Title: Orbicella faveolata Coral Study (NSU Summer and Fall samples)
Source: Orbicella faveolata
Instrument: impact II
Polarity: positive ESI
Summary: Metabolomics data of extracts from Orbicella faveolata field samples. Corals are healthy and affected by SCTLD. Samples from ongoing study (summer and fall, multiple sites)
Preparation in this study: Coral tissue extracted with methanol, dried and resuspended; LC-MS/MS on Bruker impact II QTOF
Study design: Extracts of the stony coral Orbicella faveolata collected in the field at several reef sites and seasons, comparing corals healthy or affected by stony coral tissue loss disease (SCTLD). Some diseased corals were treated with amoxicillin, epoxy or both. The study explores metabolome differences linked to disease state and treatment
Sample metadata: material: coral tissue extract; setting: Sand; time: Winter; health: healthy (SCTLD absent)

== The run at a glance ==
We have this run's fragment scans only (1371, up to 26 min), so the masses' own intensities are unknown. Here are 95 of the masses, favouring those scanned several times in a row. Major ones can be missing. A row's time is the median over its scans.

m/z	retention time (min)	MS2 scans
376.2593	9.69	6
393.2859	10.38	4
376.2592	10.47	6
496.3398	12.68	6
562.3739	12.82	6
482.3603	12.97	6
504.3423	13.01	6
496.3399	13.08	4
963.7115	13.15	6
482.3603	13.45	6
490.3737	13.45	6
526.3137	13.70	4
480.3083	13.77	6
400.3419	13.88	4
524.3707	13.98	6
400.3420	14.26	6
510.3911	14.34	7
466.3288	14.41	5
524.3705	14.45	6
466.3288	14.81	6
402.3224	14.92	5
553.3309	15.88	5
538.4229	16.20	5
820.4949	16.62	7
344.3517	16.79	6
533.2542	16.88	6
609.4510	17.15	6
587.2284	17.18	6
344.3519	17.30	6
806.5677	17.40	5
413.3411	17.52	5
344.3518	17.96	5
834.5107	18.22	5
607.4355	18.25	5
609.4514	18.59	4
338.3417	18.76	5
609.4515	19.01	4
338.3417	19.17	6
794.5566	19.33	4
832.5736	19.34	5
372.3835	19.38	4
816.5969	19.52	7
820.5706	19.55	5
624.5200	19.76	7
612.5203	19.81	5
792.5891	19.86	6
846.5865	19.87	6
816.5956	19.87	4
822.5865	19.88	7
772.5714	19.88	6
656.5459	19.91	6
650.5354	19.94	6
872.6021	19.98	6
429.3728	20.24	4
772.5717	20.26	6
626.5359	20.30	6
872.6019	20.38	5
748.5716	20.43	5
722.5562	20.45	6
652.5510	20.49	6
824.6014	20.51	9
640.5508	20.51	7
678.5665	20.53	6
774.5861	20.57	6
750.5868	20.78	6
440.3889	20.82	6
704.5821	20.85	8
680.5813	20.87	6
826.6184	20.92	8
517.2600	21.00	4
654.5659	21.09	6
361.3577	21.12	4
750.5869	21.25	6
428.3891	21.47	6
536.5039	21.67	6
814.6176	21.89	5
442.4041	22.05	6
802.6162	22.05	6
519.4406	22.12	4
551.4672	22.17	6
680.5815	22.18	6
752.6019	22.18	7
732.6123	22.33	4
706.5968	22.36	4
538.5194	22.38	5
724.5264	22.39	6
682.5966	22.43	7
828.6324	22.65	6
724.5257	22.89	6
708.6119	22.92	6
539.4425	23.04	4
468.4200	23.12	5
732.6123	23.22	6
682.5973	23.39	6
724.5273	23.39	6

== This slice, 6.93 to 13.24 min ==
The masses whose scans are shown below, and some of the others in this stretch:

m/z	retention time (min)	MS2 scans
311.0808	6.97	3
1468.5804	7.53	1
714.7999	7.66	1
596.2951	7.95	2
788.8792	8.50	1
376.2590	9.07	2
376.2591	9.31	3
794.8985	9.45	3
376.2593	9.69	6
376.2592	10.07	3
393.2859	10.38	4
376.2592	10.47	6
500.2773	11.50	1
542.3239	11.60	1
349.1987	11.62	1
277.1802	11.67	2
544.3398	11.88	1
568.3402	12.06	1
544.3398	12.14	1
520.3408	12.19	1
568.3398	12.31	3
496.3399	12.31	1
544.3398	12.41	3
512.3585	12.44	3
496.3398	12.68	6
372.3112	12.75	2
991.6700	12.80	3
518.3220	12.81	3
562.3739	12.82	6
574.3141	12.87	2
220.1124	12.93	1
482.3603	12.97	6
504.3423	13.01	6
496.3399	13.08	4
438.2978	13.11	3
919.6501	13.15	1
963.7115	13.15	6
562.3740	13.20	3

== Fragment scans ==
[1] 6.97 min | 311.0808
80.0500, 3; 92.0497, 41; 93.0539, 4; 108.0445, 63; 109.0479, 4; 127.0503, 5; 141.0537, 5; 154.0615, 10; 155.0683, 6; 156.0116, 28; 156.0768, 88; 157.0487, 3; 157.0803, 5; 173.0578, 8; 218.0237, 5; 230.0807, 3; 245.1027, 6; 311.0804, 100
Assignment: Sulfadimethoxine, C12H14N4O4S, [M+H]+, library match (level 2). SMILES COc1cc(NS(=O)(=O)c2ccc(N)cc2)nc(OC)n1 The isomer Sulfadoxine (COc1ncnc(NS(=O)(=O)c2ccc(N)cc2)c1OC) fits about as well. Compound class: Benzene and substituted derivatives.
Peak formulas, by exact mass:
- 80.0500 C5H6N+
- 92.0497 C6H6N+
- 108.0445 C6H6NO+
- 127.0503 C5H7N2O2+
- 154.0615 C6H8N3O2+
- 156.0116 C6H6NO2S+
- 156.0768 C6H10N3O2+
- 218.0237 C6H8N3O4S+
- 245.1027 C12H13N4O2+
- 311.0804 C12H15N4O4S+ (precursor)

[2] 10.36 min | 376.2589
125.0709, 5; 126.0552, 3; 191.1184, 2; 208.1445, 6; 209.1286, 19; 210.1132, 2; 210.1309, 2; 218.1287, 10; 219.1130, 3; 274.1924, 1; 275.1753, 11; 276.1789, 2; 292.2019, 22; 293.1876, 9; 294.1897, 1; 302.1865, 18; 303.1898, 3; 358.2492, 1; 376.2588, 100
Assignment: Ion formula C21H34N3O3+; adduct and structure open. Likely class: Benzene and substituted derivatives.
Peak formulas, by exact mass:
- 125.0709 C6H9N2O+
- 126.0552 C6H8NO2+
- 191.1184 C11H15N2O+
- 208.1445 C11H18N3O+
- 209.1286 C11H17N2O2+
- 210.1132 C11H16NO3+
- 218.1287 C12H16N3O+
- 219.1130 C12H15N2O2+
- 274.1924 C16H24N3O+
- 275.1753 C16H23N2O2+
- 292.2019 C16H26N3O2+
- 293.1876 C16H25N2O3+
- 302.1865 C17H24N3O2+
- 376.2588 C21H34N3O3+ (precursor)

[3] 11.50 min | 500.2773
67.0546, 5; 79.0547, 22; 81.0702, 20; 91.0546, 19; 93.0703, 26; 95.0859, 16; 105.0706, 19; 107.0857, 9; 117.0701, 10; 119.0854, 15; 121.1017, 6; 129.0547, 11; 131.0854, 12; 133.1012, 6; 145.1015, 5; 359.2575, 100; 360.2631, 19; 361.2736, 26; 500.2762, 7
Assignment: LPE 20:5, C25H42NO7P, [M+H]+; lysophosphatidylethanolamine by its class-specific fragments. Double-bond position and branching are not determined.
Peak formulas, by exact mass:
- 67.0546 C5H7+
- 79.0547 C6H7+
- 81.0702 C6H9+
- 91.0546 C7H7+
- 93.0703 C7H9+
- 95.0859 C7H11+
- 105.0706 C8H9+
- 107.0857 C8H11+
- 117.0701 C9H9+
- 119.0854 C9H11+
- 121.1017 C9H13+
- 129.0547 C6H9O3+
- 131.0854 C10H11+
- 133.1012 C10H13+
- 145.1015 C11H13+
- 359.2575 C23H35O3+
- 361.2736 C23H37O3+
- 500.2762 C25H43NO7P+ (precursor)

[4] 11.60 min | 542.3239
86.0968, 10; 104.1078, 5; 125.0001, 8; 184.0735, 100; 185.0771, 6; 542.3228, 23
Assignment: LPC 20:5, C28H48NO7P, [M+H]+; lysophosphatidylcholine by its class-specific fragments.
Peak formulas, by exact mass:
- 86.0968 C5H12N+
- 104.1078 C5H14NO+
- 125.0001 C2H6O4P+
- 542.3228 C28H49NO7P+ (precursor)

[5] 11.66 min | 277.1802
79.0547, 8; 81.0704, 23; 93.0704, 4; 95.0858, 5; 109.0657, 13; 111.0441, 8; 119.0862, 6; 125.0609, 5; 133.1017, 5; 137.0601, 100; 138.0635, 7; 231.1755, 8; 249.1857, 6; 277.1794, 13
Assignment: Ion formula C17H25O3+; adduct and structure open.
Peak formulas, by exact mass:
- 79.0547 C6H7+
- 81.0704 C6H9+
- 93.0704 C7H9+
- 95.0858 C7H11+
- 109.0657 C7H9O+
- 111.0441 C6H7O2+
- 119.0862 C9H11+
- 125.0609 C7H9O2+
- 133.1017 C10H13+
- 137.0601 C8H9O2+
- 231.1755 C16H23O+
- 249.1857 C16H25O2+
- 277.1794 C17H25O3+ (precursor)

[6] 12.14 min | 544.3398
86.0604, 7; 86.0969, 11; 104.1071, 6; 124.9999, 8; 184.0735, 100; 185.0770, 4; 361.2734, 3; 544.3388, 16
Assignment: [M+H]+ of LPC 20:4, C28H50NO7P (rule-based lipid annotation).
Peak formulas, by exact mass:
- 86.0604 C4H8NO+
- 86.0969 C5H12N+
- 104.1071 C5H14NO+
- 124.9999 C2H6O4P+
- 544.3388 C28H51NO7P+ (precursor)

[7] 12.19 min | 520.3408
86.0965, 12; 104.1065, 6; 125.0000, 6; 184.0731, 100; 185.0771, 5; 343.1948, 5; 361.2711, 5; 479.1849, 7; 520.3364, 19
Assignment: lysophosphatidylcholine; LPC 18:2; C26H50NO7P; [M+H]+.
Peak formulas, by exact mass:
- 86.0965 C5H12N+
- 104.1065 C5H14NO+
- 125.0000 C2H6O4P+
- 520.3364 C26H51NO7P+ (precursor)

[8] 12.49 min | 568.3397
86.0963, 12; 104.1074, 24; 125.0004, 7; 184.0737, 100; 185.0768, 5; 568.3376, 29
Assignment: [M+H]+ of LPC 22:6, C30H50NO7P (rule-based lipid annotation).
Peak formulas, by exact mass:
- 86.0963 C5H12N+
- 104.1074 C5H14NO+
- 125.0004 C2H6O4P+
- 568.3376 C30H51NO7P+ (precursor)

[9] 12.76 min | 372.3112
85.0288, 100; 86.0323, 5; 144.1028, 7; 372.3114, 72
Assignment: Ion formula C21H42NO4+; adduct and structure open. Likely class: Fatty Acyls.
Peak formulas, by exact mass:
- 85.0288 C4H5O2+
- 144.1028 C7H14NO2+
- 372.3114 C21H42NO4+ (precursor)

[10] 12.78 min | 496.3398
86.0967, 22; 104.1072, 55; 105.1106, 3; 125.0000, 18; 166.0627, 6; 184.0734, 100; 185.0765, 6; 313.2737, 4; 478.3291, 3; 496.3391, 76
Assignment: Level 3: LPC 16:0 | C24H50NO7P | [M+H]+. Branching and the place of the chain on the backbone are not determined.
Peak formulas, by exact mass:
- 86.0967 C5H12N+
- 104.1072 C5H14NO+
- 125.0000 C2H6O4P+
- 166.0627 C5H13NO3P+
- 496.3391 C24H51NO7P+ (precursor)

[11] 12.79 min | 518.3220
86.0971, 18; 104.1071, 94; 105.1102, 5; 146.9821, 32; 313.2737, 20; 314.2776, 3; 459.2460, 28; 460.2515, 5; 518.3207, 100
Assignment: [M+Na]+ of LPC 16:0, C24H50NO7P; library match, given at the level the spectrum supports. (lysophosphatidylcholine).
Peak formulas, by exact mass:
- 86.0971 C5H12N+
- 104.1071 C5H14NO+
- 146.9821 C2H5NaO4P+
- 313.2737 C19H37O3+
- 518.3207 C24H50NNaO7P+ (precursor)

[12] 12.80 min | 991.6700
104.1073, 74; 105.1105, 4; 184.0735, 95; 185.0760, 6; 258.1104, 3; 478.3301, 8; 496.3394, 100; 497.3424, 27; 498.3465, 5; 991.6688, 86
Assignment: Appears at about the same time as scan 11, and together they fit one molecule, C24H50NO7P, as [M+Na]+ there and [2M+H]+ here. That would make the ion C48H101N2O14P2+.
Peak formulas, by exact mass:
- 104.1073 C5H14NO+
- 991.6688 C48H101N2O14P2+ (precursor)

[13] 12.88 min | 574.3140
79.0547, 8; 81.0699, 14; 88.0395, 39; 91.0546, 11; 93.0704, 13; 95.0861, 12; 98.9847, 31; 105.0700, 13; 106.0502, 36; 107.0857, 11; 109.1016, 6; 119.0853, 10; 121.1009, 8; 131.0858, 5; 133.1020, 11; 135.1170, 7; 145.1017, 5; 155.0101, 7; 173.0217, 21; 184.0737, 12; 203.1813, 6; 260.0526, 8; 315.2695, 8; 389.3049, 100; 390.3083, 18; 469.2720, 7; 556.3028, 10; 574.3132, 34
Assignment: A weak lead: LPS 22:4, C28H48NO9P, [M+H]+.
Peak formulas, by exact mass:
- 79.0547 C6H7+
- 81.0699 C6H9+
- 88.0395 C3H6NO2+
- 91.0546 C7H7+
- 93.0704 C7H9+
- 95.0861 C7H11+
- 98.9847 H4O4P+
- 105.0700 C8H9+
- 106.0502 C3H8NO3+
- 107.0857 C8H11+
- 109.1016 C8H13+
- 119.0853 C9H11+
- 121.1009 C9H13+
- 131.0858 C10H11+
- 133.1020 C10H13+
- 135.1170 C10H15+
- 145.1017 C11H13+
- 155.0101 C3H8O5P+
- 173.0217 C3H10O6P+
- 260.0526 C6H15NO8P+
- 315.2695 C22H35O+
- 389.3049 C25H41O3+
- 469.2720 C25H42O6P+
- 556.3028 C28H47NO8P+
- 574.3132 C28H49NO9P+ (precursor)

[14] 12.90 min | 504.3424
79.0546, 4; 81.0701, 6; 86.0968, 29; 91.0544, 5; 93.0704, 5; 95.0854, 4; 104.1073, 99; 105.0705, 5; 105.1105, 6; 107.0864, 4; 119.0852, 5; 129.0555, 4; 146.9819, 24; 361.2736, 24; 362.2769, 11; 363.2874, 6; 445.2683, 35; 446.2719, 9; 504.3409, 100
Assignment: A weak lead: LPC O-16:0, C24H52NO6P, [M+Na]+.
Peak formulas, by exact mass:
- 81.0701 C6H9+
- 86.0968 C5H12N+
- 91.0544 C7H7+
- 93.0704 C7H9+
- 95.0854 C7H11+
- 104.1073 C5H14NO+
- 105.0705 C8H9+
- 119.0852 C9H11+
- 129.0555 C6H9O3+
- 146.9819 C2H5NaO4P+
- 445.2683 C21H43NaO6P+
- 504.3409 C24H52NNaO6P+ (precursor)

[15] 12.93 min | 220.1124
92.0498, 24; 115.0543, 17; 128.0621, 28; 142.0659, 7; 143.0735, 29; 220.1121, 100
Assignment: [M+H]+ of C16H13N, probably N-phenyl-2H-naphthalen-1-imine, C1=Cc2ccccc2C(=Nc2ccccc2)C1. Likely class: Naphthalenes.
Peak formulas, by exact mass:
- 92.0498 C6H6N+
- 115.0543 C9H7+
- 128.0621 C10H8+•
- 142.0659 C10H8N+
- 143.0735 C10H9N+•
- 220.1121 C16H14N+ (precursor)
Possible structures for C16H13N [M+H]+ (probability):
- N-phenyl-2H-naphthalen-1-imine, C1=Cc2ccccc2C(=Nc2ccccc2)C1: 0.72
- N-phenyl-1H-naphthalen-2-imine, C1=Cc2ccccc2CC1=Nc1ccccc1: 0.06
- none of these: 0.22

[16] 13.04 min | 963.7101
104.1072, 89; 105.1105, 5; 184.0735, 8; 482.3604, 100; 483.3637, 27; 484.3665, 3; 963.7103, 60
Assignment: Tentative composition C48H105N2O12P2+. Likely class: Glycerophospholipids.
Peak formulas, by exact mass:
- 104.1072 C5H14NO+
- 482.3604 C24H53NO6P+
- 963.7103 C48H105N2O12P2+ (precursor)

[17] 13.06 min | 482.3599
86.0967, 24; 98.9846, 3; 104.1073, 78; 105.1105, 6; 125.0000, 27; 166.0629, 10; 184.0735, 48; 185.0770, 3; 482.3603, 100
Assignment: Elutes with scan 14, and the two masses fit one molecule, C24H52NO6P, as [M+Na]+ there and [M+H]+ here. C24H52NO6P, seen as [M+H]+: LPC O-16:0. Belongs to ether lysophosphatidylcholine.
Peak formulas, by exact mass:
- 86.0967 C5H12N+
- 98.9846 H4O4P+
- 104.1073 C5H14NO+
- 125.0000 C2H6O4P+
- 166.0629 C5H13NO3P+
- 482.3603 C24H53NO6P+ (precursor)

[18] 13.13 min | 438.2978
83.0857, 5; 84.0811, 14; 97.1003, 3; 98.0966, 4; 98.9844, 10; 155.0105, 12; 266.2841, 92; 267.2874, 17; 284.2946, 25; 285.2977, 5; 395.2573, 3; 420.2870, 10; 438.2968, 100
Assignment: LPE O-16:1, C21H44NO6P, [M+H]+ (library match). (ether lysophosphatidylethanolamine).
Peak formulas, by exact mass:
- 83.0857 C6H11+
- 84.0811 C5H10N+
- 98.0966 C6H12N+
- 98.9844 H4O4P+
- 155.0105 C3H8O5P+
- 266.2841 C18H36N+
- 284.2946 C18H38NO+
- 420.2870 C21H43NO5P+
- 438.2968 C21H45NO6P+ (precursor)

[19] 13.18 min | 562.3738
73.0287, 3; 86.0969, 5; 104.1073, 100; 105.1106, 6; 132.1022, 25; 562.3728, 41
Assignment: [M+H]+ of C32H51NO7; a weak lead is LDGCC 22:6, CCC=CCC=CCC=CCC=CCC=CCC=CCCC(=O)OCC(O)COC(OCC[N+](C)(C)C)C(=O)[O-] or something close to it.
Peak formulas, by exact mass:
- 86.0969 C5H12N+
- 104.1073 C5H14NO+
- 132.1022 C6H14NO2+
- 562.3728 C32H52NO7+ (precursor)

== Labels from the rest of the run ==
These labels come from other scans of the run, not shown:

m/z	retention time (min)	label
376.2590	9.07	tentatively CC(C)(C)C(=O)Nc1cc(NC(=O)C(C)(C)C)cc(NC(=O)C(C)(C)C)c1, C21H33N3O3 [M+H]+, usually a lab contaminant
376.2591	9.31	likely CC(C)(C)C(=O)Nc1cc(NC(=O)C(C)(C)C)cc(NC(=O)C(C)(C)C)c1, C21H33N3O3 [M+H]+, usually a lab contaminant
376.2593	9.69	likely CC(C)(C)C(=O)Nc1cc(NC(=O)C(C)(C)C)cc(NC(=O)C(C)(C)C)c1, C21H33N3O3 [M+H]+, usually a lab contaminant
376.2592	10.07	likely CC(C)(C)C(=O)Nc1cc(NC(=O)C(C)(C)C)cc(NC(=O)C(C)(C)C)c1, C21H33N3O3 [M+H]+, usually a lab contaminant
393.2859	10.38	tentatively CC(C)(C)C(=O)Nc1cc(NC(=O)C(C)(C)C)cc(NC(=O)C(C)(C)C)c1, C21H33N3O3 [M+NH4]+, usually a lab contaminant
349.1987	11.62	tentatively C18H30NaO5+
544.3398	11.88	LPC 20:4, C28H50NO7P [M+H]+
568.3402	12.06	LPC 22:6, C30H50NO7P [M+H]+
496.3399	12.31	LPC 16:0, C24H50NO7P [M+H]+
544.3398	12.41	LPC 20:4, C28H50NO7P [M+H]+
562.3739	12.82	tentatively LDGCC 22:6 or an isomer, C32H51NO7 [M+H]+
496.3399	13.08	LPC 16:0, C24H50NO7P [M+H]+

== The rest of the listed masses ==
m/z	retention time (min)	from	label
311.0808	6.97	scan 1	putatively Sulfadimethoxine or an isomer, C12H14N4O4S [M+H]+, often an added standard
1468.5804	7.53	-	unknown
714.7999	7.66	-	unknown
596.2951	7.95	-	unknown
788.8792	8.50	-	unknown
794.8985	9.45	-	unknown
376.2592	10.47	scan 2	C21H34N3O3+
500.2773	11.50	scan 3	LPE 20:5, C25H42NO7P [M+H]+
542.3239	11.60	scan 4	LPC 20:5, C28H48NO7P [M+H]+
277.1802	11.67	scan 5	C17H25O3+
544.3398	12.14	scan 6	LPC 20:4, C28H50NO7P [M+H]+
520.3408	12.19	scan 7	LPC 18:2, C26H50NO7P [M+H]+
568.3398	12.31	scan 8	LPC 22:6, C30H50NO7P [M+H]+
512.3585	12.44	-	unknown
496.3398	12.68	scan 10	LPC 16:0, C24H50NO7P [M+H]+
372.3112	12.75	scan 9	C21H42NO4+
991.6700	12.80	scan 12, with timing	probably [2M+H]+ of the molecule that gives 518.3220 (putatively LPC 16:0)
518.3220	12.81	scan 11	putatively LPC 16:0, C24H50NO7P [M+Na]+
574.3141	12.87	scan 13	tentatively LPS 22:4, C28H48NO9P [M+H]+
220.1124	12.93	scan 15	likely N-phenyl-2H-naphthalen-1-imine, C16H13N [M+H]+
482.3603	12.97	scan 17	putatively LPC O-16:0, C24H52NO6P [M+H]+
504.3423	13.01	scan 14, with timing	probably [M+Na]+ of the molecule that gives 482.3603 (putatively LPC O-16:0)
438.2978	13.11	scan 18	putatively LPE O-16:1, C21H44NO6P [M+H]+
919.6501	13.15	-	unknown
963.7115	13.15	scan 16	tentatively C48H105N2O12P2+
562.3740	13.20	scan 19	tentatively LDGCC 22:6 or an isomer, C32H51NO7 [M+H]+

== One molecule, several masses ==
- At 12.81 min, 2 masses probably come from one molecule, putatively LPC 16:0 (C24H50NO7P): 518.3220 [M+Na]+ and 991.6700 [2M+H]+.
- At 12.97 min, 2 masses probably come from one molecule, putatively LPC O-16:0 (C24H52NO6P): 482.3603 [M+H]+ and 504.3423 [M+Na]+.